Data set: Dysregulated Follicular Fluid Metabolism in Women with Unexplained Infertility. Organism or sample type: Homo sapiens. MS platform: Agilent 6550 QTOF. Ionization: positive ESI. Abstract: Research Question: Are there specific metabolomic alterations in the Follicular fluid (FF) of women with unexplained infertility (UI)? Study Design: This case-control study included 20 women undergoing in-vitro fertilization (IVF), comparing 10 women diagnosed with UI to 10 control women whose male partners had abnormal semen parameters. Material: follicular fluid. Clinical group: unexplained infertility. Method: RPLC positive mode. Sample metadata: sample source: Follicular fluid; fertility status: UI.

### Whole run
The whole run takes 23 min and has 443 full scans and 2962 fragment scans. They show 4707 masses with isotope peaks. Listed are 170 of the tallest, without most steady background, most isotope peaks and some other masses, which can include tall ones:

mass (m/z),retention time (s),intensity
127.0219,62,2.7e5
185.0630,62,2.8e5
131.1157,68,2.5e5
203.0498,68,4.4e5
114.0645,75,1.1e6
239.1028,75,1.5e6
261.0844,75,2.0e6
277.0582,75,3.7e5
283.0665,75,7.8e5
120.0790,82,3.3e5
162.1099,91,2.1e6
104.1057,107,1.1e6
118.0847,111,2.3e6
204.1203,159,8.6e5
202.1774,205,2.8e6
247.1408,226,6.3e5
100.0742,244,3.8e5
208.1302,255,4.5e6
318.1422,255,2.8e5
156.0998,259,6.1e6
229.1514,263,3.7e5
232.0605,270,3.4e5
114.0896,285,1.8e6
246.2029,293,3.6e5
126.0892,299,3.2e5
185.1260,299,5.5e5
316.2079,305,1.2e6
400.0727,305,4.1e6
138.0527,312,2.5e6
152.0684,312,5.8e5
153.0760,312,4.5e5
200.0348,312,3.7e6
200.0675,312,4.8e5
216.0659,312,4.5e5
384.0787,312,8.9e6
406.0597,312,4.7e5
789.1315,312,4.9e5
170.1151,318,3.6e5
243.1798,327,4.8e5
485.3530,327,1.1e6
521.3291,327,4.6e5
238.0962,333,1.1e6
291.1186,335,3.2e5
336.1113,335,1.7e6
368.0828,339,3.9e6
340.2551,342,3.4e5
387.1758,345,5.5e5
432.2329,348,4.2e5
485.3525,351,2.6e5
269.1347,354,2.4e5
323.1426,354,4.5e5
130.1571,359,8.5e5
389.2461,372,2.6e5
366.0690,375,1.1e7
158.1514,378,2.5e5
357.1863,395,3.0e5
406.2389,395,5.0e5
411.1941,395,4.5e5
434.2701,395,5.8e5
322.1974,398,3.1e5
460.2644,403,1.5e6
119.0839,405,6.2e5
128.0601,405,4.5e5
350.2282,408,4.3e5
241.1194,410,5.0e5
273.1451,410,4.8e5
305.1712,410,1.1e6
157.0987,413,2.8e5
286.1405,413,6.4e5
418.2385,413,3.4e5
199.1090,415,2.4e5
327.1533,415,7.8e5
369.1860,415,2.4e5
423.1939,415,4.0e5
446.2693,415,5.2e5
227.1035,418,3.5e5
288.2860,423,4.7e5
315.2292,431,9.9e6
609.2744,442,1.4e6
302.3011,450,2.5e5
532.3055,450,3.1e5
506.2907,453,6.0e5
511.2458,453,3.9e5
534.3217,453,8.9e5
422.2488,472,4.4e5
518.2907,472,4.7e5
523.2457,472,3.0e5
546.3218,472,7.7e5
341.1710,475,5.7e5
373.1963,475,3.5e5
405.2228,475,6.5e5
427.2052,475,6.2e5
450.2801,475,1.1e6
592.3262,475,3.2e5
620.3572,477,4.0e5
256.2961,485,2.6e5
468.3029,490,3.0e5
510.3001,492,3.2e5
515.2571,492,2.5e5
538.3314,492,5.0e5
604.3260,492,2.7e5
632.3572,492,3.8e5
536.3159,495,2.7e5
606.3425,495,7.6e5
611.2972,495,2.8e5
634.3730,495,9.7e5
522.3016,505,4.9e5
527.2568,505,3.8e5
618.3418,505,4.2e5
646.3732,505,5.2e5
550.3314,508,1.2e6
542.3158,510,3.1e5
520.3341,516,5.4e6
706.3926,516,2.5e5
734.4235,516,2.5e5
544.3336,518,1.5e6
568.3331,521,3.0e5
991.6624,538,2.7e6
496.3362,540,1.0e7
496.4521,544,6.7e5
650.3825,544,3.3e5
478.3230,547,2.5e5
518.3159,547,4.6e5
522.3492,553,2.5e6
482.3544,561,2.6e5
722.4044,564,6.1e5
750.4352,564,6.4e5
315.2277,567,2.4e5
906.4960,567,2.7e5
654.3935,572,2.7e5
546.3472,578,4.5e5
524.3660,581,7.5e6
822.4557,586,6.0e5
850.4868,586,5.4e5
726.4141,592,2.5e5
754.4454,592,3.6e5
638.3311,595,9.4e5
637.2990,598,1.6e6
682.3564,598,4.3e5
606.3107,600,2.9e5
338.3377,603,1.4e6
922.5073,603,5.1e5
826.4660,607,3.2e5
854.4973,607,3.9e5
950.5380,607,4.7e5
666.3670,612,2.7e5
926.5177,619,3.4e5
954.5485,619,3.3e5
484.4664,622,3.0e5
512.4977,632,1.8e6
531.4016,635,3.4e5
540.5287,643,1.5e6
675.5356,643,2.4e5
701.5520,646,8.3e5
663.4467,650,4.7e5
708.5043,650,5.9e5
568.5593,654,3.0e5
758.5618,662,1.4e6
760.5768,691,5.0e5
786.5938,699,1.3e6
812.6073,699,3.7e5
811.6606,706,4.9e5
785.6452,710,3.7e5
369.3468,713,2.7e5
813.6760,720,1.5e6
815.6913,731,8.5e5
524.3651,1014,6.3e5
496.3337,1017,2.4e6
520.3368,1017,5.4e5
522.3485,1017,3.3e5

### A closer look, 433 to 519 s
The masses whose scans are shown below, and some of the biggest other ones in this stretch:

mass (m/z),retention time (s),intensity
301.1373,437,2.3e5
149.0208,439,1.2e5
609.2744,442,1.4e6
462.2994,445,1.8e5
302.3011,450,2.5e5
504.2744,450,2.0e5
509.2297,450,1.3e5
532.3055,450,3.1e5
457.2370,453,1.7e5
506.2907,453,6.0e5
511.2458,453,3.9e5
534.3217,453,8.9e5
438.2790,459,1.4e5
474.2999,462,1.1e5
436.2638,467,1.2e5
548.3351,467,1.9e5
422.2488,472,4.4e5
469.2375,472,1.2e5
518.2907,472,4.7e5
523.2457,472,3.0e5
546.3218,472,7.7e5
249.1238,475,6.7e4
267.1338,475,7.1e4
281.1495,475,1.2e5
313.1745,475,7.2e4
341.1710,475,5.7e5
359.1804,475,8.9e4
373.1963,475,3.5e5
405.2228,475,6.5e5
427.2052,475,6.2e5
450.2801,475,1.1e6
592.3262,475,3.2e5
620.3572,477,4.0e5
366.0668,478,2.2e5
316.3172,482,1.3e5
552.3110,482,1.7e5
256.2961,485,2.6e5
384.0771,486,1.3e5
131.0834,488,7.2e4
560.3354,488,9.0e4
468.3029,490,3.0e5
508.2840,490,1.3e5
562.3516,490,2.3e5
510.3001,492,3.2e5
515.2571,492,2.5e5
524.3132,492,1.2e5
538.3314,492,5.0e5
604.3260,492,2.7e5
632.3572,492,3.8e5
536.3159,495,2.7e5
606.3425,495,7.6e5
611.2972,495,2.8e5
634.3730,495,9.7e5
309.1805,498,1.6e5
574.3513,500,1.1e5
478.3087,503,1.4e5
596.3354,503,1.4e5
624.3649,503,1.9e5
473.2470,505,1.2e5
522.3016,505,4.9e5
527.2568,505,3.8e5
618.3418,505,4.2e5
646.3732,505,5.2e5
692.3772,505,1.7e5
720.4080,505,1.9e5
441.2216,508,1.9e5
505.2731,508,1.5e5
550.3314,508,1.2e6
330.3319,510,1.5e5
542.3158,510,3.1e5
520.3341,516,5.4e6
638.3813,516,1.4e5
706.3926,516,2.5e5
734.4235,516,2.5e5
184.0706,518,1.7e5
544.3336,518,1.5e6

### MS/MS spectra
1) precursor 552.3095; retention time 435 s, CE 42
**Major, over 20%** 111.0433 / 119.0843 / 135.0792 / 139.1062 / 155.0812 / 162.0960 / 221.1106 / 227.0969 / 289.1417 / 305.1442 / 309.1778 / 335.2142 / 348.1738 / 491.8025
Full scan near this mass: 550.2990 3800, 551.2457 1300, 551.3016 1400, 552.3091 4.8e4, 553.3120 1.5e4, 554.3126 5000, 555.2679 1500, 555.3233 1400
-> Small ions: 119.0843 C9H11+, 111.0433 C6H7O2+. No confident formula. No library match.

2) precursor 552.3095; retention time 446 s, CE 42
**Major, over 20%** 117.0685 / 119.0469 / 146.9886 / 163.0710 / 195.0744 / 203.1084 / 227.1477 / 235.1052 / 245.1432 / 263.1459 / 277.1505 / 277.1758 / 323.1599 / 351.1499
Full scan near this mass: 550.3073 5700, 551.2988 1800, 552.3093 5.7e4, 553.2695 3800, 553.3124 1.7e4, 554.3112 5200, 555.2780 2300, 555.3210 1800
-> Small ions: 117.0685 C9H9+. No confident formula. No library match.

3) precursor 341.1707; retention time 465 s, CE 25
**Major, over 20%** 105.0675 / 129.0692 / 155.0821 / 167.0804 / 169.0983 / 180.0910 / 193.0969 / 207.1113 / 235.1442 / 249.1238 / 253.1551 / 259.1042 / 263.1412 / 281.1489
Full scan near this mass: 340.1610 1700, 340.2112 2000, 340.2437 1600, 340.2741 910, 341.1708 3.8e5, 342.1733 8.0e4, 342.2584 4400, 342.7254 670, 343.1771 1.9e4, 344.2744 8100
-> Mass differences fit C2H4O2 to 281.1489. Small ions: 129.0692 C10H9+. No confident formula. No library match.

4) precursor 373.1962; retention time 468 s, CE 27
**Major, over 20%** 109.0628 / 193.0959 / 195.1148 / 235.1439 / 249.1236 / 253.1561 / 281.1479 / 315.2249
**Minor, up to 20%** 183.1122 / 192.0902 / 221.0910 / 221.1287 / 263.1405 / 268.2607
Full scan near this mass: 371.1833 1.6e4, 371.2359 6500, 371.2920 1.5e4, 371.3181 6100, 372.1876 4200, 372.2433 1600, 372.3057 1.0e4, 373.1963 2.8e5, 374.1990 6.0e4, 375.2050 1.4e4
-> Best ion formula, uncertain: C20H30NaO5+.
Peak assignments: 195.1148 C15H15+; 253.1561 C18H21O+; 263.1405 C19H19O+; 281.1479 C17H22NaO2+ (C3H8O3 lost)

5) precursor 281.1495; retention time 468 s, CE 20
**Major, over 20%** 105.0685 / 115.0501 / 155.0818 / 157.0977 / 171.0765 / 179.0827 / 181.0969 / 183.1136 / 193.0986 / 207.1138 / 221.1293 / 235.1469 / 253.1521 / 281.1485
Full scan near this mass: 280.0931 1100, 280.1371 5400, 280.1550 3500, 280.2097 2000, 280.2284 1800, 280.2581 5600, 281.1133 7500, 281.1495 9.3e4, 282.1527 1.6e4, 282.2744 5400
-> Appears at about the same time as scan 4, which has this ion among its fragments, so it may be a piece formed before the scan. From this scan alone: Best ion formula, uncertain: C17H22NaO2+.
Peak assignments: 105.0685 C8H9+ (C9H13NaO2 lost); 171.0765 C10H12NaO+ (C7H10O lost); 193.0986 C15H13+; 281.1485 precursor

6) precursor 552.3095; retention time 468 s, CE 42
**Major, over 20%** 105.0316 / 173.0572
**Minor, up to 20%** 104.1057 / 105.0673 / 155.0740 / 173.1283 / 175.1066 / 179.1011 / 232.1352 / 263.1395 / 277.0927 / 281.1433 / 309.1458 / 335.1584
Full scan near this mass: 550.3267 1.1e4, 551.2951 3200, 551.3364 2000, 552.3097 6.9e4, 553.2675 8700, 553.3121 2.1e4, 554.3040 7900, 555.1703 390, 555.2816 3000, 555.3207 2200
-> Small ions: 104.1057 C5H14NO+. No confident formula. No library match.

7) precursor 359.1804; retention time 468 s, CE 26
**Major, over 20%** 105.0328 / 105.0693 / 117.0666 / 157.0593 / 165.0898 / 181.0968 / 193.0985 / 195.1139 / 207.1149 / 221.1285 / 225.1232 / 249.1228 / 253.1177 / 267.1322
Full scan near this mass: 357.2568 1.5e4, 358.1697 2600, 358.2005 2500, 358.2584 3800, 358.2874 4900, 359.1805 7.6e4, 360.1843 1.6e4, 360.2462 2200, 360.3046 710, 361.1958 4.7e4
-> Small ions: 157.0593 C6H9N2O3+, 105.0693 C8H9+. Ranked ion formulas (unconfirmed): C19H28NaO5+ 0.10. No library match.

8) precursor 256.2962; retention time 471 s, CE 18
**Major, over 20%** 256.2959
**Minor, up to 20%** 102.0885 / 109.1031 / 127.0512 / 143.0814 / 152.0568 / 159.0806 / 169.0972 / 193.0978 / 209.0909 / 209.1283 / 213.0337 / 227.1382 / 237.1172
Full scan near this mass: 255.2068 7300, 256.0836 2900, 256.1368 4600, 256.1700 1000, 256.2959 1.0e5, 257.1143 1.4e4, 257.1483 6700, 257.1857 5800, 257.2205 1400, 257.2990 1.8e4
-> No confident formula. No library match.

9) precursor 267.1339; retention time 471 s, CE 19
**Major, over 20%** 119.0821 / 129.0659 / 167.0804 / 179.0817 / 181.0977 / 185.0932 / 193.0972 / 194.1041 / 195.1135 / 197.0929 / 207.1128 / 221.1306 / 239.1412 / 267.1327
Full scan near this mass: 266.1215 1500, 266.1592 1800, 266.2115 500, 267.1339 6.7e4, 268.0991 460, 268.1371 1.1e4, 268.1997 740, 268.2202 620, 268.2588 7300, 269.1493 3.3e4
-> Best ion formula, uncertain: C16H20NaO2+.
Peak assignments: 185.0932 C11H14NaO+ (C5H6O lost); 197.0929 C12H14NaO+ (C4H6O lost); 267.1327 precursor

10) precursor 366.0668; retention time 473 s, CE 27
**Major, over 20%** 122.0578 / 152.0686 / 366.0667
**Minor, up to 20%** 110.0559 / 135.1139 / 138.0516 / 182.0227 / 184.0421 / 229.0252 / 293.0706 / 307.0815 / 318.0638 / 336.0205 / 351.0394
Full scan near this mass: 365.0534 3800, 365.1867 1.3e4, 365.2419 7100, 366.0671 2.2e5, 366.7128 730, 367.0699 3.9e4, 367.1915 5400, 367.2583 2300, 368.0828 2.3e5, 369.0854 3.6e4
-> The ion is C16H14F2N3O3S+.
Peak assignments: 152.0686 C8H10NO2+; 293.0706 C14H11F2N2O3+ (C2H3NS lost); 336.0205 C14H8F2N3O3S+ (C2H6 lost); 366.0667 precursor

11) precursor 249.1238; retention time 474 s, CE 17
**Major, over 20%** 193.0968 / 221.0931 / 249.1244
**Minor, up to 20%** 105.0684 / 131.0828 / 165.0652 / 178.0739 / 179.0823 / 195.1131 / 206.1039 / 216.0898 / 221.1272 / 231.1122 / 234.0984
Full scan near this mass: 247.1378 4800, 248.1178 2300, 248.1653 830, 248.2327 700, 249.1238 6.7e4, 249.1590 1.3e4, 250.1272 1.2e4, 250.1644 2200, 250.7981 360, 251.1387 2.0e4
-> Mass differences fit H2O to 231.1122, C2H4 to 221.0931. Ranked ion formulas (unconfirmed): C11H22O4P+ 0.75; C16H18NaO+ 0.09. If right, neutral C11H21O4P, [M+H]+. Assuming C11H22O4P+: assigned ions: 231.1122 C11H20O3P+, 221.1272 C10H22O3P+, 221.0931 C9H18O4P+, 195.1131 C8H20O3P+, 193.0968 C8H18O3P+, 179.0823 C7H16O3P+, 165.0652 C6H14O3P+, 105.0684 C8H9+. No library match.

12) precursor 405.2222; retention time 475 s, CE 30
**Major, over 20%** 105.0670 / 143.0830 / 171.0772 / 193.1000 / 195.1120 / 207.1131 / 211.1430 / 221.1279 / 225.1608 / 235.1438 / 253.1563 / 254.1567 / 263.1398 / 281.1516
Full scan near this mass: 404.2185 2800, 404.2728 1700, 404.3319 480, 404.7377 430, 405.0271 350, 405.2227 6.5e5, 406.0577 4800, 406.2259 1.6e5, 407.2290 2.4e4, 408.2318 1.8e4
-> Mass differences fit C6H12O6 to 225.1608. No confident formula. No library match.

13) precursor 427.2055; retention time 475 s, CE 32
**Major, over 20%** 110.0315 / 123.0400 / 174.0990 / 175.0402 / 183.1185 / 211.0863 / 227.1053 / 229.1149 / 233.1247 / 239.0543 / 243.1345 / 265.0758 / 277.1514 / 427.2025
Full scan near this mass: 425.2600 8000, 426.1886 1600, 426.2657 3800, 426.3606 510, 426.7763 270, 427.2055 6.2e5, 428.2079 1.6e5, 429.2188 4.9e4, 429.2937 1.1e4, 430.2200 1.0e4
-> No confident formula. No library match.

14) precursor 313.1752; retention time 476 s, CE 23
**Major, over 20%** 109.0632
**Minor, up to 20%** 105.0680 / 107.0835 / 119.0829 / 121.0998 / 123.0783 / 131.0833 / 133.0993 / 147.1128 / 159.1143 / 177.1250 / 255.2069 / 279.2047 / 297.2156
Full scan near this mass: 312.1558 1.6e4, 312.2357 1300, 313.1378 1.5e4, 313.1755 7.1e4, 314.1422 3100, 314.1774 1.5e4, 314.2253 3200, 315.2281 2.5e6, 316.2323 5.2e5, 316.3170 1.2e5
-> Best ion formula, uncertain: C18H26NaO3+.
Peak assignments: 109.0632 C7H9O+

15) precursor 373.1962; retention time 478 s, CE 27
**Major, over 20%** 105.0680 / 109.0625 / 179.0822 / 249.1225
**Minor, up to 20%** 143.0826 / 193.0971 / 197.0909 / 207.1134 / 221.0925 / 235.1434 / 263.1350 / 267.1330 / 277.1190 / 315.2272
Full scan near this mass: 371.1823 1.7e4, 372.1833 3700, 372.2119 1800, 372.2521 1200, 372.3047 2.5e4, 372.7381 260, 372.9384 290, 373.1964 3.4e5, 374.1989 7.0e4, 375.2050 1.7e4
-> No confident formula. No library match.

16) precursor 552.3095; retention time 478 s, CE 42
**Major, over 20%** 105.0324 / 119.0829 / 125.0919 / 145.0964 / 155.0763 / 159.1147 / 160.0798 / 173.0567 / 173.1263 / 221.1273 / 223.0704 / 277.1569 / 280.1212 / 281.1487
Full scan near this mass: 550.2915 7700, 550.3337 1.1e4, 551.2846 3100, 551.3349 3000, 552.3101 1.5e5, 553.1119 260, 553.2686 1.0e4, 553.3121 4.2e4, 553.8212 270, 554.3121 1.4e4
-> Small ions: 159.1147 C12H15+. No confident formula. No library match.

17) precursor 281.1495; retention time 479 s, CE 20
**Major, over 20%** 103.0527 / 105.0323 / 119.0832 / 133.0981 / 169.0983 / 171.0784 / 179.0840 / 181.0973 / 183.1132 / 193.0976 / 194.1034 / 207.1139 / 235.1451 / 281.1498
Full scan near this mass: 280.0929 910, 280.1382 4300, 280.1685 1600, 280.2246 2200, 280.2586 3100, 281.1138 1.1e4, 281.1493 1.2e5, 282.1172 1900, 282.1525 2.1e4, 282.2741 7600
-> Appears at about the same time as scan 4, which has this ion among its fragments, so it may be a piece formed before the scan. Going by this scan only: Best ion formula, uncertain: C17H22NaO2+.
Peak assignments: 103.0527 C8H7+ (C9H15NaO2 lost); 105.0323 C7H5O+ (C10H17NaO lost); 171.0784 C12H11O+ (C5H11NaO lost); 179.0840 C14H11+; 281.1498 precursor

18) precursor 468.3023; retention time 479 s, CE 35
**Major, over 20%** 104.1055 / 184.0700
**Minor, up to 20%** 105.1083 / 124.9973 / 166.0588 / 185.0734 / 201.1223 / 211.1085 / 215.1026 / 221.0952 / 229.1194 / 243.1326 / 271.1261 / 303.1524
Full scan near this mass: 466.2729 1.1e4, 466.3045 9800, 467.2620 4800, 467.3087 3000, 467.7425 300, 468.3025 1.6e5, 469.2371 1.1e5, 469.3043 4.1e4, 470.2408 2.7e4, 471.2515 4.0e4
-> The ion is C22H47NO7P+. This scan alone may not settle the call.

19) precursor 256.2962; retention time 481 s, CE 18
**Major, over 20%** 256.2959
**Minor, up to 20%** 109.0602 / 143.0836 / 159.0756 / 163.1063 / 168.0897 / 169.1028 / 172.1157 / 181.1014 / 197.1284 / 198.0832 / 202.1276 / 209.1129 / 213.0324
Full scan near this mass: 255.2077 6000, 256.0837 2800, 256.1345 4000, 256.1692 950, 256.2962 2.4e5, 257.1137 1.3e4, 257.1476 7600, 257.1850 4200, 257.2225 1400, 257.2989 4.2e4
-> No confident formula. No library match.

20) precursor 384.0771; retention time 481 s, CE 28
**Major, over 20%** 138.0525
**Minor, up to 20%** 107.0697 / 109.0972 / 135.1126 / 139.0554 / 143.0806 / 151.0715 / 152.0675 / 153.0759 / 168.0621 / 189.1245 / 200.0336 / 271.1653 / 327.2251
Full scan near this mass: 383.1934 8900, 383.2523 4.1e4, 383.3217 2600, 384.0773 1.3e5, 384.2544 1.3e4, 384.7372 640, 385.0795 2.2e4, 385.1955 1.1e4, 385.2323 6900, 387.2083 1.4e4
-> Best ion formula, uncertain: C14H18N5O4S2+. The call may need more than this one scan.
Peak assignments: 107.0697 C4H11O3+; 138.0525 C5H6N4O+•; 153.0759 C6H9N4O+; 200.0336 C11H6NO3+ (C3H12N4OS2 lost)

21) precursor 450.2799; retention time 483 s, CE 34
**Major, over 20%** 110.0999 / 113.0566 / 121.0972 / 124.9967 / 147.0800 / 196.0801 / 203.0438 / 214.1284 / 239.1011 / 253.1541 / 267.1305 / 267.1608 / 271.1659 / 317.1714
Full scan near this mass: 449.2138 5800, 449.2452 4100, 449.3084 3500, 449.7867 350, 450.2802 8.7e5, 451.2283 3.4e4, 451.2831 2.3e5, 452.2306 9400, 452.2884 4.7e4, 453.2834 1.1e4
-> No confident formula. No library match.

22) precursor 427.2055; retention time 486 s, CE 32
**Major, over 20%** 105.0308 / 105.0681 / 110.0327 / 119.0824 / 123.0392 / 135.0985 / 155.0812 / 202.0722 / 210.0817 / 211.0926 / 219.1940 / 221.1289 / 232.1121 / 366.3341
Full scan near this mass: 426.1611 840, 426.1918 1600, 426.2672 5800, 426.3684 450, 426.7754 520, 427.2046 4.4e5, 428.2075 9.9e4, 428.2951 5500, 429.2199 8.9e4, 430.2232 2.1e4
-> Small ions: 105.0681 C8H9+. No confident formula. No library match.

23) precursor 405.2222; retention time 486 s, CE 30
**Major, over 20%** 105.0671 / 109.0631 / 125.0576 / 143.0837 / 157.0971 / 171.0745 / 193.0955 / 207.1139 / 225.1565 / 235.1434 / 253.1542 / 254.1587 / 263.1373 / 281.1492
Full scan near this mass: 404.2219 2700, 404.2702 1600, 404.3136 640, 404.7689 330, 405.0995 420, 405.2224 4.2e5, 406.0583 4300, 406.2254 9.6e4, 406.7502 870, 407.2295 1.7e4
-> Small ions: 171.0745 C7H11N2O3+, 143.0837 C11H11+. No confident formula. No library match.

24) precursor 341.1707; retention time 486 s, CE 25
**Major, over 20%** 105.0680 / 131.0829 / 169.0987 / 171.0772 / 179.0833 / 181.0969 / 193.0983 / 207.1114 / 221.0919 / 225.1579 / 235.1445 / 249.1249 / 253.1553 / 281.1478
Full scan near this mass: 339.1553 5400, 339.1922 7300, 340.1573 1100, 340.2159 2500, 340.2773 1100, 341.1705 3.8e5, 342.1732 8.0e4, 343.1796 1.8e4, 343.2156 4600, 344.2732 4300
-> No confident formula. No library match.

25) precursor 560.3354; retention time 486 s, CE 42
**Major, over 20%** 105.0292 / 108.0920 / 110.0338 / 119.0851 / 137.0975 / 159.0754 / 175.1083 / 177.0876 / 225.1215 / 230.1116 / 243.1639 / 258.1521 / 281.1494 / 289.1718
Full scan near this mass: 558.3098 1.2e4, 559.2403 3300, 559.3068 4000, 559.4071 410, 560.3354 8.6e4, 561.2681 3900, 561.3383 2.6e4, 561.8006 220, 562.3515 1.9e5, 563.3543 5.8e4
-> Small ions: 119.0851 C9H11+, 110.0338 C4H4N3O+. No confident formula. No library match.

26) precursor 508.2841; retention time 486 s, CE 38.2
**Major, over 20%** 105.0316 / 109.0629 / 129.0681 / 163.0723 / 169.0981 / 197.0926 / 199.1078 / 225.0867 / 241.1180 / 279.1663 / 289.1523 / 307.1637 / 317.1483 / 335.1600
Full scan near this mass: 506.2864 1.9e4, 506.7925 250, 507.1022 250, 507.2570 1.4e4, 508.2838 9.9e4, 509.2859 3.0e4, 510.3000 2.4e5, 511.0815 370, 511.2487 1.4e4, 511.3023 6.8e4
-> Small ions: 129.0681 C10H9+. No confident formula. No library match.

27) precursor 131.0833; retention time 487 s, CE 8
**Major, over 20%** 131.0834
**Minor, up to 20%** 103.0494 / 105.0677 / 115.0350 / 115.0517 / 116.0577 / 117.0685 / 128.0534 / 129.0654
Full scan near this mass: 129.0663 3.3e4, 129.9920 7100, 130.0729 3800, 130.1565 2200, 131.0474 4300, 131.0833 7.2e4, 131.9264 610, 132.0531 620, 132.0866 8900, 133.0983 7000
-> Small ions: 117.0685 C9H9+. No confident formula. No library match.

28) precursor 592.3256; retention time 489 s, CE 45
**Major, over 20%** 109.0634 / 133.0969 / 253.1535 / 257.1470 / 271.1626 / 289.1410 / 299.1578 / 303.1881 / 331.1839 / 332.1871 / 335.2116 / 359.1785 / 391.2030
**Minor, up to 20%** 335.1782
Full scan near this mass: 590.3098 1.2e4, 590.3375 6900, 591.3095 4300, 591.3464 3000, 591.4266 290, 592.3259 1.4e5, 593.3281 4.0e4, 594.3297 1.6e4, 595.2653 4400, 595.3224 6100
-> No confident formula. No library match.

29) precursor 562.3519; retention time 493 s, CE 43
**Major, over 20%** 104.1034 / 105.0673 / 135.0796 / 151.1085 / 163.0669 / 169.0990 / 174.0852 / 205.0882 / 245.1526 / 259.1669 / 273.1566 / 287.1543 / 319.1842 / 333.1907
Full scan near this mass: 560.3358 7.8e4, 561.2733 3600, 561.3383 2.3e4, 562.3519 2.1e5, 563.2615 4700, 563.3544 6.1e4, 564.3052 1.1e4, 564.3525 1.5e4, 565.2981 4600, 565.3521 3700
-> Small ions: 174.0852 C6H12N3O3+, 169.0990 C13H13+, 135.0796 C9H11O+. No confident formula. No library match.

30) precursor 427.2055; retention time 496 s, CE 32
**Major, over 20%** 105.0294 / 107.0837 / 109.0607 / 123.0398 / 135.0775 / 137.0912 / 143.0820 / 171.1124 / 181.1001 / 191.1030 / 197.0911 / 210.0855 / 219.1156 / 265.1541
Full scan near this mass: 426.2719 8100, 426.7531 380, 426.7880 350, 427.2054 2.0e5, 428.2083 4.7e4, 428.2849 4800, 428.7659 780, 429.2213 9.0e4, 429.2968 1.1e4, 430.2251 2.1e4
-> Mass differences fit C6H10O5 to 265.1541. Small ions: 107.0837 C8H11+. No confident formula. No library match.

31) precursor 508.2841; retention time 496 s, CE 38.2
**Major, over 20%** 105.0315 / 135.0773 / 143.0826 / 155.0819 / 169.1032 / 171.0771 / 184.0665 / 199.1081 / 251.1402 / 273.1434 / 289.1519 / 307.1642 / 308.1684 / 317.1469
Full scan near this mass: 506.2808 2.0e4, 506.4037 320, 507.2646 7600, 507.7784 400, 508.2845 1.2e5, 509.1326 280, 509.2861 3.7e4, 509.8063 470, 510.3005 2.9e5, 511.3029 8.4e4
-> No confident formula. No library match.

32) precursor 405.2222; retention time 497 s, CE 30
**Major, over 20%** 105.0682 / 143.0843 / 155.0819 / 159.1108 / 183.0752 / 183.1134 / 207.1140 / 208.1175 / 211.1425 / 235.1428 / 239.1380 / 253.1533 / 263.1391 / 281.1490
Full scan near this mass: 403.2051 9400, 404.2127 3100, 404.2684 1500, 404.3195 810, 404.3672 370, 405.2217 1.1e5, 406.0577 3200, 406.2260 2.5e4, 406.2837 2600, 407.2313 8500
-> Small ions: 143.0843 C11H11+, 105.0682 C8H9+. No confident formula. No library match.

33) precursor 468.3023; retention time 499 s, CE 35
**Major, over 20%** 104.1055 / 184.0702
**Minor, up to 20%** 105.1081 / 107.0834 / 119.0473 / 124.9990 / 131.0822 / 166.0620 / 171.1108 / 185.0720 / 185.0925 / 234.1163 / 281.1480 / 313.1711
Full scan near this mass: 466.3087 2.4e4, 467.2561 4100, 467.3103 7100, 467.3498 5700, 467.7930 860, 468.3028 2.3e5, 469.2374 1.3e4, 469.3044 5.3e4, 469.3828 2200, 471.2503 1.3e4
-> Best ion formula, uncertain: C22H47NO7P+. This scan alone may not settle the call.

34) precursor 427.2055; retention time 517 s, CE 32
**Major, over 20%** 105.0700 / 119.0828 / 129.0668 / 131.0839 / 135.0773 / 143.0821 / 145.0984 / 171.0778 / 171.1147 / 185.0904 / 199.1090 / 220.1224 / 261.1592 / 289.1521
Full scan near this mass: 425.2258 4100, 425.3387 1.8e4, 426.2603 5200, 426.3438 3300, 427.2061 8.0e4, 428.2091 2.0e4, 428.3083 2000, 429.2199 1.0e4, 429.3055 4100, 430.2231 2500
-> Best ion formula, uncertain: C23H32NaO6+.
Peak assignments: 105.0700 C8H9+; 131.0839 C10H11+; 135.0773 C7H12NaO+; 171.1147 C13H15+; 199.1090 C14H15O+; 220.1224 C17H16+•

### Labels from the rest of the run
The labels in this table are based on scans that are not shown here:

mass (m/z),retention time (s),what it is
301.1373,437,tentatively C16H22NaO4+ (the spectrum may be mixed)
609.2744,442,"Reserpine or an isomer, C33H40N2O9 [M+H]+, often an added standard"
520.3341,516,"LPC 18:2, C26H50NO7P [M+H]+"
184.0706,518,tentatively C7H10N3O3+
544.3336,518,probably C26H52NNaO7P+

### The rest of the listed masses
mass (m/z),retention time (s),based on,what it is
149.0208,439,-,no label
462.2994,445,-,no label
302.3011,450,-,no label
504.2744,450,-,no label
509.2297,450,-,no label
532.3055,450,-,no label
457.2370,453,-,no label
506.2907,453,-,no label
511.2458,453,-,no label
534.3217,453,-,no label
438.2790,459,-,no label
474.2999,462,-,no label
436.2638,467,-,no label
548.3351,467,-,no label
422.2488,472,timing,probably [M+NH4]+ of the molecule that gives 427.2052 (tentatively C23H32O6)
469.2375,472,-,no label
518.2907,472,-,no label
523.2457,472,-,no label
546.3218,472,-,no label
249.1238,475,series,"probably a PEG-type polymer or detergent, one of a series with steps of C2H4O"
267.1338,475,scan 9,tentatively C16H20NaO2+
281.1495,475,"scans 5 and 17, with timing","C17H22NaO2+, probably an in-source fragment of the molecule that gives 373.1963 (tentatively C20H30NaO5+)"
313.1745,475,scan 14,tentatively C18H26NaO3+
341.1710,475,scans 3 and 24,no label
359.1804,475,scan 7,no label
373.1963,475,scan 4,tentatively C20H30NaO5+
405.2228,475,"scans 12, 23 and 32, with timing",probably [M+H]+ of the molecule that gives 427.2052 (tentatively C23H32O6)
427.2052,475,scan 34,"tentatively C23H32NaO6+, which with 405.2228 and 422.2488 fits [M+Na]+ of C23H32O6"
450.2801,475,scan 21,no label
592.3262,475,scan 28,no label
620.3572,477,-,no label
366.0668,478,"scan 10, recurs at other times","C16H14F2N3O3S+ (perhaps background, or a peak's tail)"
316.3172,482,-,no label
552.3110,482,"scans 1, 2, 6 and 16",no label
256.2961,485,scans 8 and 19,no label
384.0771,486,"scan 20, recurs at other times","tentatively C14H18N5O4S2+ (perhaps background, or a peak's tail)"
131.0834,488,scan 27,no label
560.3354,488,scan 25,no label
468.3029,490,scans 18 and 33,probably C22H47NO7P+
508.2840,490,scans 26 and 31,no label
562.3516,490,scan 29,no label
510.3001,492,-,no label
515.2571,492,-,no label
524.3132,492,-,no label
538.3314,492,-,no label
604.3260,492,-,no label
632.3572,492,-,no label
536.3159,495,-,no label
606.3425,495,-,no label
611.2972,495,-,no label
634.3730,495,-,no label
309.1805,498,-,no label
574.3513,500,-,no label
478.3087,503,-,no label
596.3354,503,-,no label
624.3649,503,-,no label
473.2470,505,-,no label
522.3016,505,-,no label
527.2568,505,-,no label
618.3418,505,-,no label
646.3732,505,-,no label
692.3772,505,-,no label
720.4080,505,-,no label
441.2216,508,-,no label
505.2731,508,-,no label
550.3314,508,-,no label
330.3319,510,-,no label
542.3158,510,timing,probably [M+Na]+ of the molecule that gives 520.3341 (LPC 18:2)
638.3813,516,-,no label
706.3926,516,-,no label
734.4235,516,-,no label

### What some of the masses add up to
- At 475 s, 3 masses probably come from one molecule, C23H32O6: 427.2052 [M+Na]+, 405.2228 [M+H]+ and 422.2488 [M+NH4]+.
- At 516 s, 2 masses probably come from one molecule, LPC 18:2 (C26H50NO7P): 520.3341 [M+H]+ and 542.3158 [M+Na]+.